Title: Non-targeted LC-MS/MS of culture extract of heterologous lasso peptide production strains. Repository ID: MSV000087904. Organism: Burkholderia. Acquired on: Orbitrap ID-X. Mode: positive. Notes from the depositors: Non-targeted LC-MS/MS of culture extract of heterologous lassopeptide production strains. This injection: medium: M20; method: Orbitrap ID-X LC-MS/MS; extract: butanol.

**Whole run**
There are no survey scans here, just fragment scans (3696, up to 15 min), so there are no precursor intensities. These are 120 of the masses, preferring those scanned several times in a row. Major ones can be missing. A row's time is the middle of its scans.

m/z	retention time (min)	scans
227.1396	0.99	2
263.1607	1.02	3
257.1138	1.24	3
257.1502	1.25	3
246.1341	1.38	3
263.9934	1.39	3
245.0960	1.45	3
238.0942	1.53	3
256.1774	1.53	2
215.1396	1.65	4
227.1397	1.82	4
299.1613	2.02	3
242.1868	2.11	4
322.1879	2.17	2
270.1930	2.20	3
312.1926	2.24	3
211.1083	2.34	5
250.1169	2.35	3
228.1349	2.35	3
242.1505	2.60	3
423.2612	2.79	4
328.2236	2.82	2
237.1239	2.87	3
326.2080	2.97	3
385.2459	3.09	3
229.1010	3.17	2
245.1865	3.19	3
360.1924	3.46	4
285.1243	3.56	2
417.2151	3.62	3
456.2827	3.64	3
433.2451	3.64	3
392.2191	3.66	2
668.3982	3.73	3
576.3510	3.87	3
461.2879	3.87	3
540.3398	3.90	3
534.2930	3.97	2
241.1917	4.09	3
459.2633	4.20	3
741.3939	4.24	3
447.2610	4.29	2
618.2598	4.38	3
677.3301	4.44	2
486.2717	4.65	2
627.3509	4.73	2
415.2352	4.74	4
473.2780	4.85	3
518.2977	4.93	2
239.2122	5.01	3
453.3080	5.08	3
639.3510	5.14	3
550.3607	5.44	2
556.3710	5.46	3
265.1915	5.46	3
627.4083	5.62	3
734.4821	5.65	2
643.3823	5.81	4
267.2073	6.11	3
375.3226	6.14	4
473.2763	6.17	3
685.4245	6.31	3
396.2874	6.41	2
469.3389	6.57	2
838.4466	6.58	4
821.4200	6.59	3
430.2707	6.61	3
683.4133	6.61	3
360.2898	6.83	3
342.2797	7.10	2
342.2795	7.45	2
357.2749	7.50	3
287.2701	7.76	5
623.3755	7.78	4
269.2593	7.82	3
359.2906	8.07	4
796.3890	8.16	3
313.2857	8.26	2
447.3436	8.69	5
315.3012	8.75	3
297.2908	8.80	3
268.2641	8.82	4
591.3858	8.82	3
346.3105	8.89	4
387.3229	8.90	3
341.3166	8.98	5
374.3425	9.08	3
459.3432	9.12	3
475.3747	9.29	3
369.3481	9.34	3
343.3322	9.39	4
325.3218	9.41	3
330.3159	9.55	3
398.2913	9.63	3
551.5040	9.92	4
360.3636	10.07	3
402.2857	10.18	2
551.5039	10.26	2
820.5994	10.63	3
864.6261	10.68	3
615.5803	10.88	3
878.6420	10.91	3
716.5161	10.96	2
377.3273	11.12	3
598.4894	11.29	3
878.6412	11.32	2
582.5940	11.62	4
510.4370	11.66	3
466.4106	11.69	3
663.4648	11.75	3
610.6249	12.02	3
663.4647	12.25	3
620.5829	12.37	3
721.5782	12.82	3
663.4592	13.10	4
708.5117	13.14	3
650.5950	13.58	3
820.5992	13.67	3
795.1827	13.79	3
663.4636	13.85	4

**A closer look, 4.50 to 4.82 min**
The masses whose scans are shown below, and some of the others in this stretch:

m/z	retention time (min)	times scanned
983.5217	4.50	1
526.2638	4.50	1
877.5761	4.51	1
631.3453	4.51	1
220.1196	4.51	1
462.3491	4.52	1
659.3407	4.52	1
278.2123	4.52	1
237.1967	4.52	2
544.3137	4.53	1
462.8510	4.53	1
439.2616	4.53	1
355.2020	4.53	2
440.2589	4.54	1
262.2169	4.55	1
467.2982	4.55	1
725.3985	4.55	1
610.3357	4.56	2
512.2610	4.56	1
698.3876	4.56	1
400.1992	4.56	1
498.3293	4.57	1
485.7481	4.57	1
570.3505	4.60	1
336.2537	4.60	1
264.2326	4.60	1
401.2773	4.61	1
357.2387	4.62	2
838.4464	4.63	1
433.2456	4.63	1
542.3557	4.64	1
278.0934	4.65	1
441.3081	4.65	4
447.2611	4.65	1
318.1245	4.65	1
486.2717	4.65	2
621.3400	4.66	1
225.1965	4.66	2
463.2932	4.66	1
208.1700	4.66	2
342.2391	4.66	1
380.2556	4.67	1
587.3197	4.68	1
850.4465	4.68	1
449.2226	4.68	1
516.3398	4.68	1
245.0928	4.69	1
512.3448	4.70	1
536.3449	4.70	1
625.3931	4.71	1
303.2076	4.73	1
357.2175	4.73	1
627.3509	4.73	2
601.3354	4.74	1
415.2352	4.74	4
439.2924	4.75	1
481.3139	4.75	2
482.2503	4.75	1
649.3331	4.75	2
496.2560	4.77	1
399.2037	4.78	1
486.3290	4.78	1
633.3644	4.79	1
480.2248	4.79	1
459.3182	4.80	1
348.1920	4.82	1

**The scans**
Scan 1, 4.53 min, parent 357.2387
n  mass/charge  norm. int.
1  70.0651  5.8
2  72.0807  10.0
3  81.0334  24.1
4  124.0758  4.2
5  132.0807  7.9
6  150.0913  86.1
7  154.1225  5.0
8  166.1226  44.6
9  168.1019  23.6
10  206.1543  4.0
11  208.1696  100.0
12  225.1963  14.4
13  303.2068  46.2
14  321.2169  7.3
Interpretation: C18H33N2O5+; most likely C18H32N2O5 as [M+H]+. No structure assigned.
Candidates for C18H32N2O5 [M+H]+, with the chance of each:
0.07 CC(C)C12CN3CC(C(C)C)(CN(C1)C3C(O)C(O)C(O)CO)C2=O
0.06 CCCC12CN3CC(CCC)(CN(C1)C3C(O)C(O)C(O)CO)C2=O
0.87 none of these
Peaks:
70.0651 C4H8N+
72.0807 C4H10N+
81.0334 C5H5O+
124.0758 C7H10NO+
132.0807 C9H10N+
150.0913 C9H12NO+
154.1225 C9H16NO+
166.1226 C10H16NO+
168.1019 C9H14NO2+
206.1543 C13H20NO+
208.1696 C13H22NO+
225.1963 C13H25N2O+
303.2068 C18H27N2O2+ (loss of 3 H2O)
321.2169 C18H29N2O3+ (loss of 2 H2O)

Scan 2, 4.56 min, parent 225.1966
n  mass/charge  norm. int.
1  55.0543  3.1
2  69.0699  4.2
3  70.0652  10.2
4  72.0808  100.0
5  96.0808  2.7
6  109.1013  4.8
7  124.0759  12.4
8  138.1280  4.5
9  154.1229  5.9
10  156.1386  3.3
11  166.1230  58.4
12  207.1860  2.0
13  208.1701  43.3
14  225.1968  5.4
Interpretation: C13H25N2O+; most likely C13H24N2O as [M+H]+. No structure assigned.
Peaks:
69.0699 C5H9+
70.0652 C4H8N+
72.0808 C4H10N+
109.1013 C8H13+
124.0759 C7H10NO+
138.1280 C9H16N+ (loss of C4H9NO)
154.1229 C9H16NO+ (loss of C4H9N)
166.1230 C10H16NO+ (loss of C3H9N)
208.1701 C13H22NO+ (loss of NH3)
225.1968 C13H25N2O+ (precursor)

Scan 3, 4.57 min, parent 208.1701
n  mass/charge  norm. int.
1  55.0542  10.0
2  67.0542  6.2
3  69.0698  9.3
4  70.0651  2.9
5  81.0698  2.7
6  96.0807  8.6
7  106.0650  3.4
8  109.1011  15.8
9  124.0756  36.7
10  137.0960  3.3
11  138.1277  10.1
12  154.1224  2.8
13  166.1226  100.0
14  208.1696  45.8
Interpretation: Comes out with scan 2, and together they fit one molecule, C13H24N2O, as [M+H]+ there and [M+H-NH3]+ here. So this ion is probably C13H22NO+.
Peaks:
55.0542 C4H7+
67.0542 C5H7+
69.0698 C5H9+
96.0807 C6H10N+
109.1011 C8H13+ (loss of C5H9NO)
124.0756 C7H10NO+ (loss of C6H12)
138.1277 C9H16N+ (loss of C4H6O)
166.1226 C10H16NO+ (loss of C3H6)
208.1696 C13H22NO+ (precursor)

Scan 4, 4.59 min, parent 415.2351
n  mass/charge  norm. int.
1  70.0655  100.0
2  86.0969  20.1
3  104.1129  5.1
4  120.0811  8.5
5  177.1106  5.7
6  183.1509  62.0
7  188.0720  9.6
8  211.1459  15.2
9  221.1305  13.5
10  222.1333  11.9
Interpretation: C22H31N4O4+; most likely C22H30N4O4 as [M+H]+. No structure assigned.
Candidates for C22H30N4O4 [M+H]+, with the chance of each:
0.23 CC(C)CC(NC(=O)C1CCCN1)C(=O)NC(Cc1c[nH]c2ccccc12)C(=O)O
0.10 CCC(C)C(NC(=O)C1CCCN1)C(=O)NC(Cc1c[nH]c2ccccc12)C(=O)O
0.67 none of these
Peaks:
70.0655 C4H8N+
86.0969 C5H12N+
120.0811 C8H10N+

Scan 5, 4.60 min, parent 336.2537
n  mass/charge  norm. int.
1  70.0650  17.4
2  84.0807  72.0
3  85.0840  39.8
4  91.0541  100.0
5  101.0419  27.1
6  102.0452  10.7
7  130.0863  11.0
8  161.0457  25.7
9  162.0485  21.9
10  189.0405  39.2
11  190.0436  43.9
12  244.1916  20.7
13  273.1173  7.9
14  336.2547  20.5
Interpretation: Ion formula C20H34NO3+; adduct and structure open.
Peaks:
70.0650 C4H8N+
84.0807 C5H10N+
91.0541 C7H7+
130.0863 C6H12NO2+
244.1916 C13H26NO3+ (loss of C7H8)
336.2547 C20H34NO3+ (precursor)

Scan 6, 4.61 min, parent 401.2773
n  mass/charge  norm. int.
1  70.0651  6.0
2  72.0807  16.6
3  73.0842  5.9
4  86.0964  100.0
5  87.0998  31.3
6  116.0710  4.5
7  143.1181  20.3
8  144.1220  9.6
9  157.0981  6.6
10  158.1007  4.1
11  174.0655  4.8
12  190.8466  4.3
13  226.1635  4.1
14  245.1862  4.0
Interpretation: C19H37N4O5+; most likely C19H36N4O5 as [M+H]+. No structure assigned. This scan alone may not settle the call.
Peaks:
70.0651 C4H8N+
72.0807 C4H10N+
86.0964 C5H12N+
116.0710 C5H10NO2+
143.1181 C7H15N2O+
157.0981 C7H13N2O2+
174.0655 C9H8N3O+
245.1862 C12H25N2O3+

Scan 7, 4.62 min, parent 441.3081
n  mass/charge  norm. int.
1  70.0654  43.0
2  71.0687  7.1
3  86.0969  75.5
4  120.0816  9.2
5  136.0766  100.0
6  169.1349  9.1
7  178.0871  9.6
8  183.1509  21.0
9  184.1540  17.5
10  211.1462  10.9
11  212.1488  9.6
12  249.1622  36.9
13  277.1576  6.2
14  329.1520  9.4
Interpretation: C22H41N4O5+; most likely C22H40N4O5 as [M+H]+. No structure assigned. This scan alone may not settle the call.
Peaks:
70.0654 C4H8N+
86.0969 C5H12N+
120.0816 C8H10N+
136.0766 C8H10NO+
178.0871 C10H12NO2+

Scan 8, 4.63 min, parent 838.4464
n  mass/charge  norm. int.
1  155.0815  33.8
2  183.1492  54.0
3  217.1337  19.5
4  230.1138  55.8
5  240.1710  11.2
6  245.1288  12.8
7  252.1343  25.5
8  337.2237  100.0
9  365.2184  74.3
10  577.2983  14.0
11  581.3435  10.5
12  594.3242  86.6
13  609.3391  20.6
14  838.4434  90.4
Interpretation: C41H60N9O10+; most likely C41H59N9O10 as [M+H]+. No structure assigned.
Candidates for C41H59N9O10 [M+H]+, with the chance of each:
0.52 CCC(C)C(NC(=O)C1CCCN1C(=O)CNC(=O)C1CCCN1C(=O)C(Cc1ccccc1)NC(=O)C1CCCN1)C(=O)N1CCCC1C(=O)NC(CC(N)=O)C(=O)O
0.05 CC(C)CC(NC(=O)C1CCCN1C(=O)CNC(=O)C1CCCN1C(=O)C(Cc1ccccc1)NC(=O)C1CCCN1)C(=O)N1CCCC1C(=O)NC(CC(N)=O)C(=O)O (in silico)
0.43 none of these
Peaks:
155.0815 C7H11N2O2+
183.1492 C10H19N2O+
217.1337 C13H17N2O+
240.1710 C12H22N3O2+
245.1288 C14H17N2O2+
252.1343 C12H18N3O3+
838.4434 C41H60N9O10+ (precursor)

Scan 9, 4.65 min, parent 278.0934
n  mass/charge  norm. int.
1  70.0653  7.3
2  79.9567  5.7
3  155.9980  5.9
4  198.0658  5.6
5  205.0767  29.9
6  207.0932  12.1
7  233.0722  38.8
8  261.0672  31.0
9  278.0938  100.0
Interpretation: Tentative composition C16H12N3O2+.

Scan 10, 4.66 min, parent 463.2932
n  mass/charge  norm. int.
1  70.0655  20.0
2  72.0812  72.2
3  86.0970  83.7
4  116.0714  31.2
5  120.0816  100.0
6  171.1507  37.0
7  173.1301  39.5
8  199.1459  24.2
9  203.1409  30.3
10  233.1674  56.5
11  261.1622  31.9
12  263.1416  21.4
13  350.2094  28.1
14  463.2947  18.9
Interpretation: C24H39N4O5+; most likely C24H38N4O5 as [M+H]+. No structure assigned. This scan alone may not settle the call.
Candidates for C24H38N4O5 [M+H]+, with the chance of each:
0.11 CC(C)C(N)C(=O)NC(C(=O)NC(C(=O)NC(Cc1ccccc1)C(=O)O)C(C)C)C(C)C (in silico)
0.89 none of these
Peaks:
70.0655 C4H8N+
72.0812 C4H10N+
86.0970 C5H12N+
116.0714 C5H10NO2+
120.0816 C8H10N+
203.1409 C12H17N3+•
463.2947 C24H39N4O5+ (precursor)

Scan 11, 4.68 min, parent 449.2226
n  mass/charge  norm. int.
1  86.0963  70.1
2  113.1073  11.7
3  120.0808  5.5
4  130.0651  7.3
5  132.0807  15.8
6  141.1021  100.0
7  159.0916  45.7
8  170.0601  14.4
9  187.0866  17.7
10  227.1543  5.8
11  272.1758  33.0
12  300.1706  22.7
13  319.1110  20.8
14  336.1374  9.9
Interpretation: C22H33N4O4S+; most likely C22H32N4O4S as [M+H]+. No structure assigned.
Candidates for C22H32N4O4S [M+H]+, with the chance of each:
0.18 CCC(C)C(N)C(=O)NC(Cc1c[nH]c2ccccc12)C(=O)NC(CCSC)C(=O)O
0.05 CSCCC(NC(=O)C(Cc1c[nH]c2ccccc12)NC(=O)C(N)CC(C)C)C(=O)O
0.77 none of these
Peaks:
86.0963 C5H12N+
113.1073 C6H13N2+
120.0808 C8H10N+
130.0651 C9H8N+
132.0807 C9H10N+
141.1021 C7H13N2O+
159.0916 C10H11N2+
187.0866 C11H11N2O+
227.1543 C15H19N2+
272.1758 C16H22N3O+
300.1706 C17H22N3O2+
319.1110 C16H19N2O3S+
336.1374 C16H22N3O3S+

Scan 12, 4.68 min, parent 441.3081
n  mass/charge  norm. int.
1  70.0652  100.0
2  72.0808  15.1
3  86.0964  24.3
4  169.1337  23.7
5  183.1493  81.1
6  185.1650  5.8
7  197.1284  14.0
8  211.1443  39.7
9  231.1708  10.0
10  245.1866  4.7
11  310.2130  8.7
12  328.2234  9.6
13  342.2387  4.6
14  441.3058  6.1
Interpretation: C22H41N4O5+; most likely C22H40N4O5 as [M+H]+. No structure assigned.
Peaks:
70.0652 C4H8N+
72.0808 C4H10N+
86.0964 C5H12N+
169.1337 C9H17N2O+
183.1493 C10H19N2O+
185.1650 C10H21N2O+
197.1284 C10H17N2O2+
211.1443 C11H19N2O2+
231.1708 C11H23N2O3+
245.1866 C12H25N2O3+
310.2130 C16H28N3O3+
328.2234 C16H30N3O4+
342.2387 C17H32N3O4+ (loss of C5H9NO)
441.3058 C22H41N4O5+ (precursor)

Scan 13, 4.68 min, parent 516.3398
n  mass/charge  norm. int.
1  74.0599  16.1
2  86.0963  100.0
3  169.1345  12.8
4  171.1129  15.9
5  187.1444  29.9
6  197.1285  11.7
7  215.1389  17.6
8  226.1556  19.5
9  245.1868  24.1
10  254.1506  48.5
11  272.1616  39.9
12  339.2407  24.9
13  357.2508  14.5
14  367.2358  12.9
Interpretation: C24H46N5O7+; most likely C24H45N5O7 as [M+H]+. No structure assigned.
Peaks:
74.0599 C3H8NO+
86.0963 C5H12N+
169.1345 C9H17N2O+
171.1129 C8H15N2O2+
187.1444 C9H19N2O2+
197.1285 C10H17N2O2+
215.1389 C10H19N2O3+
226.1556 C11H20N3O2+
245.1868 C12H25N2O3+
254.1506 C12H20N3O3+
272.1616 C12H22N3O4+
357.2508 C17H33N4O4+

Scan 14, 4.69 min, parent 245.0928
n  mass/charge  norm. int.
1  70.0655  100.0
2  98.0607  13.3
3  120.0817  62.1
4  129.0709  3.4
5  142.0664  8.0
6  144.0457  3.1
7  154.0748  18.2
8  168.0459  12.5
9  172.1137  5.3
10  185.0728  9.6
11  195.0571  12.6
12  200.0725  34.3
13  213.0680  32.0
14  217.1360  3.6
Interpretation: Tentative composition C13H13N2O3+. This scan alone may not settle the call.
Peaks:
70.0655 C4H8N+
98.0607 C5H8NO+
120.0817 C8H10N+

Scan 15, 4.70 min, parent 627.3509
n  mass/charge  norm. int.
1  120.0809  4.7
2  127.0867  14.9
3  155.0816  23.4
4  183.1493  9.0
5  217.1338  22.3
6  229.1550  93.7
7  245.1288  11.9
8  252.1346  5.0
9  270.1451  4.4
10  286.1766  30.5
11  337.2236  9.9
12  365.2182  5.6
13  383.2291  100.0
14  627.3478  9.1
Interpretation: Likely Isoleucine, L-prolyl-phenylalanyl-prolylglycyl-prolyl-, CCC(C)C(NC(=O)C1CCCN1C(=O)CNC(=O)C1CCCN1C(=O)C(Cc1ccccc1)NC(=O)C1CCCN1)C(=O)O or a close isomer (C32H46N6O7, [M+H]+). Class: Polypeptides.
Peaks:
120.0809 C8H10N+
127.0867 C6H11N2O+
155.0816 C7H11N2O2+
183.1493 C10H19N2O+
217.1338 C13H17N2O+
229.1550 C11H21N2O3+
245.1288 C14H17N2O2+
252.1346 C12H18N3O3+
270.1451 C12H20N3O4+
286.1766 C13H24N3O4+
365.2182 C18H29N4O4+
383.2291 C18H31N4O5+
627.3478 C32H47N6O7+ (precursor)

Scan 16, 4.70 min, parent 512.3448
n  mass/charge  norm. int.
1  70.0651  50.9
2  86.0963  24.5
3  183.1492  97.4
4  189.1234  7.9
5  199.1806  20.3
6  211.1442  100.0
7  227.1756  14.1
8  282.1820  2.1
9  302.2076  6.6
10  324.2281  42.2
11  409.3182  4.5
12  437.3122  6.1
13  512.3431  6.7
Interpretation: C25H46N5O6+; most likely C25H45N5O6 as [M+H]+. No structure assigned. This scan alone may not settle the call.
Peaks:
70.0651 C4H8N+
86.0963 C5H12N+
183.1492 C10H19N2O+
189.1234 C8H17N2O3+
199.1806 C11H23N2O+
211.1442 C11H19N2O2+
227.1756 C12H23N2O2+
302.2076 C14H28N3O4+
324.2281 C17H30N3O3+
409.3182 C22H41N4O3+
437.3122 C23H41N4O4+ (loss of C2H5NO2)
512.3431 C25H46N5O6+ (precursor)

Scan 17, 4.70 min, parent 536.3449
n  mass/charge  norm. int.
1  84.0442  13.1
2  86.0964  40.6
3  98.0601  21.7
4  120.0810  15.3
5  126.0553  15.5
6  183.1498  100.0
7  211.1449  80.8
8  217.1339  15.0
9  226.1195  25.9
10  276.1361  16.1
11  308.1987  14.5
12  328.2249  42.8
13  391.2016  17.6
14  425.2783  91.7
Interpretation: C27H46N5O6+; most likely C27H45N5O6 as [M+H]+. No structure assigned. This scan alone may not settle the call.
Peaks:
84.0442 C4H6NO+
86.0964 C5H12N+
98.0601 C5H8NO+
120.0810 C8H10N+
126.0553 C6H8NO2+
183.1498 C10H19N2O+
211.1449 C11H19N2O2+
217.1339 C13H17N2O+
226.1195 C10H16N3O3+
308.1987 C18H28O4+•

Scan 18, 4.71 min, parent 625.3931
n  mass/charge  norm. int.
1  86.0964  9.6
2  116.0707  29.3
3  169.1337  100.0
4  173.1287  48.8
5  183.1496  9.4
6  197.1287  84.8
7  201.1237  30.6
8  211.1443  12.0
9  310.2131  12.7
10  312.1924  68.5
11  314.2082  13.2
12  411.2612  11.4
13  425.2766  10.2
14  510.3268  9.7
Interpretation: C30H53N6O8+; most likely C30H52N6O8 as [M+H]+. No structure assigned.
Peaks:
86.0964 C5H12N+
116.0707 C5H10NO2+
169.1337 C9H17N2O+
173.1287 C8H17N2O2+
183.1496 C10H19N2O+
197.1287 C10H17N2O2+
201.1237 C9H17N2O3+
211.1443 C11H19N2O2+
310.2131 C16H28N3O3+
312.1924 C15H26N3O4+
314.2082 C15H28N3O4+
411.2612 C20H35N4O5+
425.2766 C21H37N4O5+
510.3268 C25H44N5O6+

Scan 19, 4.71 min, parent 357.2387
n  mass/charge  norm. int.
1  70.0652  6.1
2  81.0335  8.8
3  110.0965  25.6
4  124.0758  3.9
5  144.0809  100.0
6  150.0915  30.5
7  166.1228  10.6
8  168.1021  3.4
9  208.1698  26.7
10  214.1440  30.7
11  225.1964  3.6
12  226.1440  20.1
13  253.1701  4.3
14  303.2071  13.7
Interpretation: Tentative composition C18H33N2O5+.
Peaks:
70.0652 C4H8N+
81.0335 C5H5O+
110.0965 C7H12N+
144.0809 C10H10N+
150.0915 C9H12NO+
166.1228 C10H16NO+
208.1698 C13H22NO+
214.1440 C11H20NO3+
226.1440 C12H20NO3+
253.1701 C17H21N2+
303.2071 C18H27N2O2+ (loss of 3 H2O)

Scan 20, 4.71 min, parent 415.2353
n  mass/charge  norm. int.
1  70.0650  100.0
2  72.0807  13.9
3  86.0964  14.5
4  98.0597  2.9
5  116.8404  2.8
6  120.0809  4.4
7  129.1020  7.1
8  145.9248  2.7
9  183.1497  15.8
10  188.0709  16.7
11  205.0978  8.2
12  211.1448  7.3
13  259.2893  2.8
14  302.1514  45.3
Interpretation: C22H31N4O4+; most likely C22H30N4O4 as [M+H]+. No structure assigned.
Candidates for C22H30N4O4 [M+H]+, with the chance of each:
0.17 CC(C)CC(N)C(=O)N1CCCC1C(=O)NC(Cc1c[nH]c2ccccc12)C(=O)O
0.06 CCC(C)C(N)C(=O)N1CCCC1C(=O)NC(Cc1c[nH]c2ccccc12)C(=O)O
0.77 none of these
Peaks:
70.0650 C4H8N+
72.0807 C4H10N+
86.0964 C5H12N+
120.0809 C8H10N+
129.1020 C6H13N2O+
183.1497 C10H19N2O+
188.0709 C11H10NO2+
205.0978 C11H13N2O2+
211.1448 C11H19N2O2+

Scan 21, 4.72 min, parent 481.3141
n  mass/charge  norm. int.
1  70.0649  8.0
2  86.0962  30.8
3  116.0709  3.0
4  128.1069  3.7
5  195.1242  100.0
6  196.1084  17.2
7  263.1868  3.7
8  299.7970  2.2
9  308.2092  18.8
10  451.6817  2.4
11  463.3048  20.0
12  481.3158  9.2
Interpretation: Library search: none. No confident formula. By mass alone: 86.0962 C5H12N+, 70.0649 C4H8N+. Possible markers: 86.0962 (leucine or isoleucine immonium).

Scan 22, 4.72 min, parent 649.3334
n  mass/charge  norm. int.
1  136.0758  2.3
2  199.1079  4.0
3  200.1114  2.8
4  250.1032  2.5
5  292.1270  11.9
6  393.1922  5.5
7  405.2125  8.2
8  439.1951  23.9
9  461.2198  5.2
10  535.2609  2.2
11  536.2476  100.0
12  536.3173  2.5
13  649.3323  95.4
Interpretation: Elutes with scan 15, and the two masses fit one molecule, C32H46N6O7, as [M+H]+ there and [M+Na]+ here. Tentatively Isoleucine, L-prolyl-phenylalanyl-prolylglycyl-prolyl-, CCC(C)C(NC(=O)C1CCCN1C(=O)CNC(=O)C1CCCN1C(=O)C(Cc1ccccc1)NC(=O)C1CCCN1)C(=O)O or a related isomer (C32H46N6O7, [M+Na]+). Class: Polypeptides.
Peaks:
292.1270 C12H19N3NaO4+
536.2476 C26H35N5NaO6+
649.3323 C32H46N6NaO7+ (precursor)

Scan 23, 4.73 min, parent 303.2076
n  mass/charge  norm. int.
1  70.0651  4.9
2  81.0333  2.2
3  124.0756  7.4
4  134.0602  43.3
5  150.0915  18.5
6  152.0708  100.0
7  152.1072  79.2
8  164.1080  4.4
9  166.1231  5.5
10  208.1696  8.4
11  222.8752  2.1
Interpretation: Tentative composition C18H27N2O2+. May be an in-source fragment.
Peaks:
70.0651 C4H8N+
124.0756 C7H10NO+
134.0602 C8H8NO+
150.0915 C9H12NO+
152.0708 C8H10NO2+
152.1072 C9H14NO+
164.1080 C10H14NO+
166.1231 C10H16NO+
208.1696 C13H22NO+ (loss of C5H5NO)

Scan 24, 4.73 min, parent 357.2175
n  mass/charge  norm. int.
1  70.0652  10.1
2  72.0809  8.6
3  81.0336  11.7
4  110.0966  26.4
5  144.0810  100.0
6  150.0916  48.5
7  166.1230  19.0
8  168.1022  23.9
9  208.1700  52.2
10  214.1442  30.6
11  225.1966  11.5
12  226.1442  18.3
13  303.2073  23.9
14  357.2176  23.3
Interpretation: Tentatively CCC1CN2CCc3c([nH]c4ccccc34)C2CC1C(CO)C(=O)OC or a related isomer (C21H28N2O3, [M+H]+).
Candidates for C21H28N2O3 [M+H]+, with the chance of each:
0.20 CCC1CN2CCc3c([nH]c4ccccc34)C2CC1C(CO)C(=O)OC
0.80 none of these
Peaks:
70.0652 C4H8N+
72.0809 C4H10N+
81.0336 C5H5O+
110.0966 C7H12N+
144.0810 C10H10N+
150.0916 C9H12NO+
166.1230 C10H16NO+
168.1022 C9H14NO2+
208.1700 C13H22NO+
214.1442 C11H20NO3+
225.1966 C13H25N2O+
226.1442 C12H20NO3+
303.2073 C18H27N2O2+ (loss of C3H2O)
357.2176 C21H29N2O3+ (precursor)

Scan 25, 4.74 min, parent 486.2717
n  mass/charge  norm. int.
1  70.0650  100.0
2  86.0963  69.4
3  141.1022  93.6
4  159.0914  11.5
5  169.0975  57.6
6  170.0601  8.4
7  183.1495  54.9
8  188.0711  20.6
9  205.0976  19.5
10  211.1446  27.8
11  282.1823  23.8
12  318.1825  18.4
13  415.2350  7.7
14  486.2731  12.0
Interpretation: C25H36N5O5+; most likely C25H35N5O5 as [M+H]+. No structure assigned.
Peaks:
70.0650 C4H8N+
86.0963 C5H12N+
141.1022 C7H13N2O+
159.0914 C10H11N2+
169.0975 C8H13N2O2+
170.0601 C11H8NO+
183.1495 C10H19N2O+
188.0711 C11H10NO2+
205.0976 C11H13N2O2+
211.1446 C11H19N2O2+
415.2350 C22H31N4O4+ (loss of C3H5NO)
486.2731 C25H36N5O5+ (precursor)

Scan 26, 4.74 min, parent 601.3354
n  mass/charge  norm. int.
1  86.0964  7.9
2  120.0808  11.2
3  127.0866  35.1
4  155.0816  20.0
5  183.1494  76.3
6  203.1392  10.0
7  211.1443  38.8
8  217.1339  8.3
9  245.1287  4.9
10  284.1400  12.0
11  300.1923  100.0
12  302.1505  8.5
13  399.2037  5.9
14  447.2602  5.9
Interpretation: C30H45N6O7+; most likely C30H44N6O7 as [M+H]+. No structure assigned.
Candidates for C30H44N6O7 [M+H]+, with the chance of each:
0.08 CC(C)CC(NC(=O)C1CCCN1C(=O)C(Cc1ccccc1)NC(=O)C1CCCN1C(=O)CN)C(=O)NC(C)C(=O)O (in silico)
0.04 CCC(C)C(NC(=O)C1CCCN1C(=O)C(Cc1ccccc1)NC(=O)C1CCCN1C(=O)CN)C(=O)NC(C)C(=O)O (in silico)
0.88 none of these
Peaks:
86.0964 C5H12N+
120.0808 C8H10N+
127.0866 C6H11N2O+
155.0816 C7H11N2O2+
183.1494 C10H19N2O+
203.1392 C9H19N2O3+
211.1443 C11H19N2O2+
217.1339 C13H17N2O+
245.1287 C14H17N2O2+
284.1400 C16H18N3O2+
300.1923 C14H26N3O4+
302.1505 C16H20N3O3+
399.2037 C21H27N4O4+
447.2602 C23H35N4O5+

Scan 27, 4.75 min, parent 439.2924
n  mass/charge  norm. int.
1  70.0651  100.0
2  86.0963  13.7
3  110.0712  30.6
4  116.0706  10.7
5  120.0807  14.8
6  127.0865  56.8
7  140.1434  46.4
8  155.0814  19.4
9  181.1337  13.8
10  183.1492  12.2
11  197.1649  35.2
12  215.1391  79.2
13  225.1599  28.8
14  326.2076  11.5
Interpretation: C22H39N4O5+; most likely C22H38N4O5 as [M+H]+. No structure assigned.
Peaks:
70.0651 C4H8N+
86.0963 C5H12N+
110.0712 C5H8N3+
116.0706 C5H10NO2+
120.0807 C8H10N+
127.0865 C6H11N2O+
140.1434 C9H18N+
155.0814 C7H11N2O2+
181.1337 C10H17N2O+
183.1492 C10H19N2O+
197.1649 C11H21N2O+
215.1391 C10H19N2O3+
225.1599 C12H21N2O2+
326.2076 C16H28N3O4+

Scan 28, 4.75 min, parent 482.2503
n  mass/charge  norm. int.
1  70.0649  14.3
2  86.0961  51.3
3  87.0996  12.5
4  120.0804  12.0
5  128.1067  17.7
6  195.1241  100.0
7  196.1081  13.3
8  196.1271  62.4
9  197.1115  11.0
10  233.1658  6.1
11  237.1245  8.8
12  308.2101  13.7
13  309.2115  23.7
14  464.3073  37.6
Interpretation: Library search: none. No confident formula. By mass alone: 120.0804 C8H10N+, 86.0961 C5H12N+, 70.0649 C4H8N+. Possible markers: 86.0961 (leucine or isoleucine immonium).

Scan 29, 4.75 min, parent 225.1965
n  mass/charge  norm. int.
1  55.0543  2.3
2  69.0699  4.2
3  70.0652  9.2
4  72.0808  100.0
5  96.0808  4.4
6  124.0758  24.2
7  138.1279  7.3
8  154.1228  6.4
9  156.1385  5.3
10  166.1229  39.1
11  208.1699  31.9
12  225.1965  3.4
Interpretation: Ion formula C13H25N2O+; adduct and structure open. May be an in-source fragment.
Peaks:
69.0699 C5H9+
70.0652 C4H8N+
72.0808 C4H10N+
96.0808 C6H10N+
124.0758 C7H10NO+
138.1279 C9H16N+ (loss of C4H9NO)
154.1228 C9H16NO+ (loss of C4H9N)
156.1385 C9H18NO+ (loss of C4H7N)
166.1229 C10H16NO+ (loss of C3H9N)
208.1699 C13H22NO+ (loss of NH3)
225.1965 C13H25N2O+ (precursor)

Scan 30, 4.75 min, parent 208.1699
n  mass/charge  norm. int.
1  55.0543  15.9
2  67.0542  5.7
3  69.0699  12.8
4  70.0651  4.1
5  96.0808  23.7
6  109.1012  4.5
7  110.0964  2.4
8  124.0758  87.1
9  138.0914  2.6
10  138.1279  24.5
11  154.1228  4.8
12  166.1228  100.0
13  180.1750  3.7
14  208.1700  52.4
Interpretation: Elutes with scan 2, and together they fit one molecule, C13H24N2O, as [M+H]+ there and [M+H-NH3]+ here. That would make the ion C13H22NO+.
Peaks:
55.0543 C4H7+
67.0542 C5H7+
69.0699 C5H9+
70.0651 C4H8N+
96.0808 C6H10N+
109.1012 C8H13+ (loss of C5H9NO)
124.0758 C7H10NO+ (loss of C6H12)
138.1279 C9H16N+ (loss of C4H6O)
154.1228 C9H16NO+ (loss of C4H6)
166.1228 C10H16NO+ (loss of C3H6)
208.1700 C13H22NO+ (precursor)

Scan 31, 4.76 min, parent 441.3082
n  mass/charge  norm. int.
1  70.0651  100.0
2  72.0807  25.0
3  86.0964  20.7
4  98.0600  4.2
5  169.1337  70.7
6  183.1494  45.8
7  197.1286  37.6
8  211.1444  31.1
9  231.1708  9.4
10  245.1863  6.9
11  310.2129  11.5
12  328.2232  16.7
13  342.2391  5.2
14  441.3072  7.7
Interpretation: C22H41N4O5+; most likely C22H40N4O5 as [M+H]+. No structure assigned.
Peaks:
70.0651 C4H8N+
72.0807 C4H10N+
86.0964 C5H12N+
98.0600 C5H8NO+
169.1337 C9H17N2O+
183.1494 C10H19N2O+
197.1286 C10H17N2O2+
211.1444 C11H19N2O2+
231.1708 C11H23N2O3+
245.1863 C12H25N2O3+
310.2129 C16H28N3O3+
328.2232 C16H30N3O4+
342.2391 C17H32N3O4+ (loss of C5H9NO)
441.3072 C22H41N4O5+ (precursor)

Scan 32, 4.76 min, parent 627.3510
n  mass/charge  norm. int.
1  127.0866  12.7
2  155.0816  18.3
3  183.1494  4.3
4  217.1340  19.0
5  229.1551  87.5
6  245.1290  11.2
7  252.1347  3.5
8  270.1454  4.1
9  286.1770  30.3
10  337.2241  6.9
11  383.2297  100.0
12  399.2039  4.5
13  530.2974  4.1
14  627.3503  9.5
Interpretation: Likely Isoleucine, L-prolyl-phenylalanyl-prolylglycyl-prolyl-, CCC(C)C(NC(=O)C1CCCN1C(=O)CNC(=O)C1CCCN1C(=O)C(Cc1ccccc1)NC(=O)C1CCCN1)C(=O)O or a close isomer (C32H46N6O7, [M+H]+). Class: Polypeptides.
Peaks:
127.0866 C6H11N2O+
155.0816 C7H11N2O2+
183.1494 C10H19N2O+
217.1340 C13H17N2O+
229.1551 C11H21N2O3+
245.1290 C14H17N2O2+
270.1454 C12H20N3O4+
286.1770 C13H24N3O4+
337.2241 C17H29N4O3+
383.2297 C18H31N4O5+
399.2039 C21H27N4O4+
530.2974 C27H40N5O6+ (loss of C5H7NO)
627.3503 C32H47N6O7+ (precursor)

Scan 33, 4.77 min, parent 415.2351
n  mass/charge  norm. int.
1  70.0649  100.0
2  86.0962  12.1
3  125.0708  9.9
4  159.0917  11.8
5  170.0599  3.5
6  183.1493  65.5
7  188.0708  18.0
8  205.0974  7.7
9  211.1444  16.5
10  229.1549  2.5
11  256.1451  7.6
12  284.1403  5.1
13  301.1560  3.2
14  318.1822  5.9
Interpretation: C22H31N4O4+; most likely C22H30N4O4 as [M+H]+. No structure assigned.
Candidates for C22H30N4O4 [M+H]+, with the chance of each:
0.23 CC(C)CC(NC(=O)C1CCCN1)C(=O)NC(Cc1c[nH]c2ccccc12)C(=O)O
0.10 CCC(C)C(NC(=O)C1CCCN1)C(=O)NC(Cc1c[nH]c2ccccc12)C(=O)O
0.67 none of these
Peaks:
70.0649 C4H8N+
86.0962 C5H12N+
125.0708 C6H9N2O+
159.0917 C10H11N2+
183.1493 C10H19N2O+
188.0708 C11H10NO2+
205.0974 C11H13N2O2+
211.1444 C11H19N2O2+
256.1451 C15H18N3O+
284.1403 C16H18N3O2+
318.1822 C17H24N3O3+ (loss of C5H7NO)

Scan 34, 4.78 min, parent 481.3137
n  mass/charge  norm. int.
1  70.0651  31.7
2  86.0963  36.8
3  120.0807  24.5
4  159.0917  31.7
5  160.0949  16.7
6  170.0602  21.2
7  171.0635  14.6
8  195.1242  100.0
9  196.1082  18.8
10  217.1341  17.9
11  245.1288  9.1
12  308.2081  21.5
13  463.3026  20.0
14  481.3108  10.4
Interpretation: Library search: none. Tentative formulas, best first: C23H41N6O5+, score 0.28. Mass differences fit H2O to 463.3026. By mass alone: 159.0917 C10H11N2+, 120.0807 C8H10N+, 86.0963 C5H12N+, 70.0651 C4H8N+. Possible markers: 159.0917 (tryptophan immonium), 120.0807 (phenylalanine immonium), 86.0963 (leucine or isoleucine immonium).

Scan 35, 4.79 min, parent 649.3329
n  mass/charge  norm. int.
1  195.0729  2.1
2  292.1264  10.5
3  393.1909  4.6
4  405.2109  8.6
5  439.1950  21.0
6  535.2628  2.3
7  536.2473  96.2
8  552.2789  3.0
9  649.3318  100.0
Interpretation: Elutes with scan 15, and together they fit one molecule, C32H46N6O7, as [M+H]+ there and [M+Na]+ here. Likely Isoleucine, L-prolyl-phenylalanyl-prolylglycyl-prolyl-, CCC(C)C(NC(=O)C1CCCN1C(=O)CNC(=O)C1CCCN1C(=O)C(Cc1ccccc1)NC(=O)C1CCCN1)C(=O)O or a close isomer (C32H46N6O7, [M+Na]+).
Peaks:
536.2473 C26H35N5NaO6+
649.3318 C32H46N6NaO7+ (precursor)

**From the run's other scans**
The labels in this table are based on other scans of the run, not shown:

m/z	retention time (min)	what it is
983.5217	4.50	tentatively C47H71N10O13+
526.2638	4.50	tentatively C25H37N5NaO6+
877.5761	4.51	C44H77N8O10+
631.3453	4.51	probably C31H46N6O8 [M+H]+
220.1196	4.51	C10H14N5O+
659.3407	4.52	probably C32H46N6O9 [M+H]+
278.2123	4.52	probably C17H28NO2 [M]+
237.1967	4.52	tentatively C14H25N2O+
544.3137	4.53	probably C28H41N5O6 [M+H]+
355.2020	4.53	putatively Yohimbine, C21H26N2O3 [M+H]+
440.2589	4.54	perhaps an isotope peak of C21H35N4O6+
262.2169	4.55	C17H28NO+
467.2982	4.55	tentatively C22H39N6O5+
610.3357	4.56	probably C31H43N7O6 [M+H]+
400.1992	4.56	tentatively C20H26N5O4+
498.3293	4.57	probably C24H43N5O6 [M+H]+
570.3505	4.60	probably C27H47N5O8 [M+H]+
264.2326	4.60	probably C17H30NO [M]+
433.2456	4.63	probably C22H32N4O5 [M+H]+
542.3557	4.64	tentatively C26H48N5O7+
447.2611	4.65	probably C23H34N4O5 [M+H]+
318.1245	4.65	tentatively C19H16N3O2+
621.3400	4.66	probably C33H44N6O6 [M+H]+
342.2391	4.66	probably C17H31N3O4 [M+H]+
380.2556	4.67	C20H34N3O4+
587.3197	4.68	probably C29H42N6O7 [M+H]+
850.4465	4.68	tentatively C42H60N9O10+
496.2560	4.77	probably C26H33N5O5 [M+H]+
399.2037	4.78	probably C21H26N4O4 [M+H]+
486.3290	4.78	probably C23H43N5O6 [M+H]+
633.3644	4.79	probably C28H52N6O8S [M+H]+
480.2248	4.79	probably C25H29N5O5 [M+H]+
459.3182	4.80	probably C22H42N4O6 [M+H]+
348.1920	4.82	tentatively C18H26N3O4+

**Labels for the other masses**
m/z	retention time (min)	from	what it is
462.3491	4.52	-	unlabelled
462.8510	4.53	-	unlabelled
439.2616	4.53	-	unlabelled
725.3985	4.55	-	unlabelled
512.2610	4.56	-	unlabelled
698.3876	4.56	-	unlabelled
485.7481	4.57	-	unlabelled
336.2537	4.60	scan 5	C20H34NO3+
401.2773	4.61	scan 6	probably C19H36N4O5 [M+H]+
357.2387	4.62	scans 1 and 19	probably C18H32N2O5 [M+H]+
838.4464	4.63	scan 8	probably C41H59N9O10 [M+H]+
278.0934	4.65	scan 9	tentatively C16H12N3O2+
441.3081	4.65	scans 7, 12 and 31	probably C22H40N4O5 [M+H]+
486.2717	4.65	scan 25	probably C25H35N5O5 [M+H]+
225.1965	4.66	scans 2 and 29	probably C13H24N2O [M+H]+
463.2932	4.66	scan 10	probably C24H38N4O5 [M+H]+
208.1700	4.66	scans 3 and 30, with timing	probably [M+H-NH3]+ of the molecule that gives 225.1965 (C13H24N2O)
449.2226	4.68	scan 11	probably C22H32N4O4S [M+H]+
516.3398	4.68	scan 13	probably C24H45N5O7 [M+H]+
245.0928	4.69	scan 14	tentatively C13H13N2O3+
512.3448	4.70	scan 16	probably C25H45N5O6 [M+H]+
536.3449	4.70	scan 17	probably C27H45N5O6 [M+H]+
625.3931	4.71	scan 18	probably C30H52N6O8 [M+H]+
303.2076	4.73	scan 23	tentatively C18H27N2O2+
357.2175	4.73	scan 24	tentatively CCC1CN2CCc3c([nH]c4ccccc34)C2CC1C(CO)C(=O)OC or an isomer, C21H28N2O3 [M+H]+
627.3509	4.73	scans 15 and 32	likely Isoleucine, L-prolyl-phenylalanyl-prolylglycyl-prolyl- or an isomer, C32H46N6O7 [M+H]+
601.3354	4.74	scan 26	probably C30H44N6O7 [M+H]+
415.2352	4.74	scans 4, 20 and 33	probably C22H30N4O4 [M+H]+
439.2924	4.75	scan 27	probably C22H38N4O5 [M+H]+
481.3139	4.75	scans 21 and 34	unlabelled
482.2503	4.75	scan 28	unlabelled
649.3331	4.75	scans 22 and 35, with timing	probably [M+Na]+ of the molecule that gives 627.3509 (C32H46N6O7)

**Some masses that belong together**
- At 4.66 min, 2 masses probably come from one molecule, C13H24N2O: 225.1965 [M+H]+ and 208.1700 [M+H-NH3]+.
- At 4.73 min, 2 masses probably come from one molecule, likely Isoleucine, L-prolyl-phenylalanyl-prolylglycyl-prolyl- or an isomer (C32H46N6O7): 627.3509 [M+H]+ and 649.3331 [M+Na]+.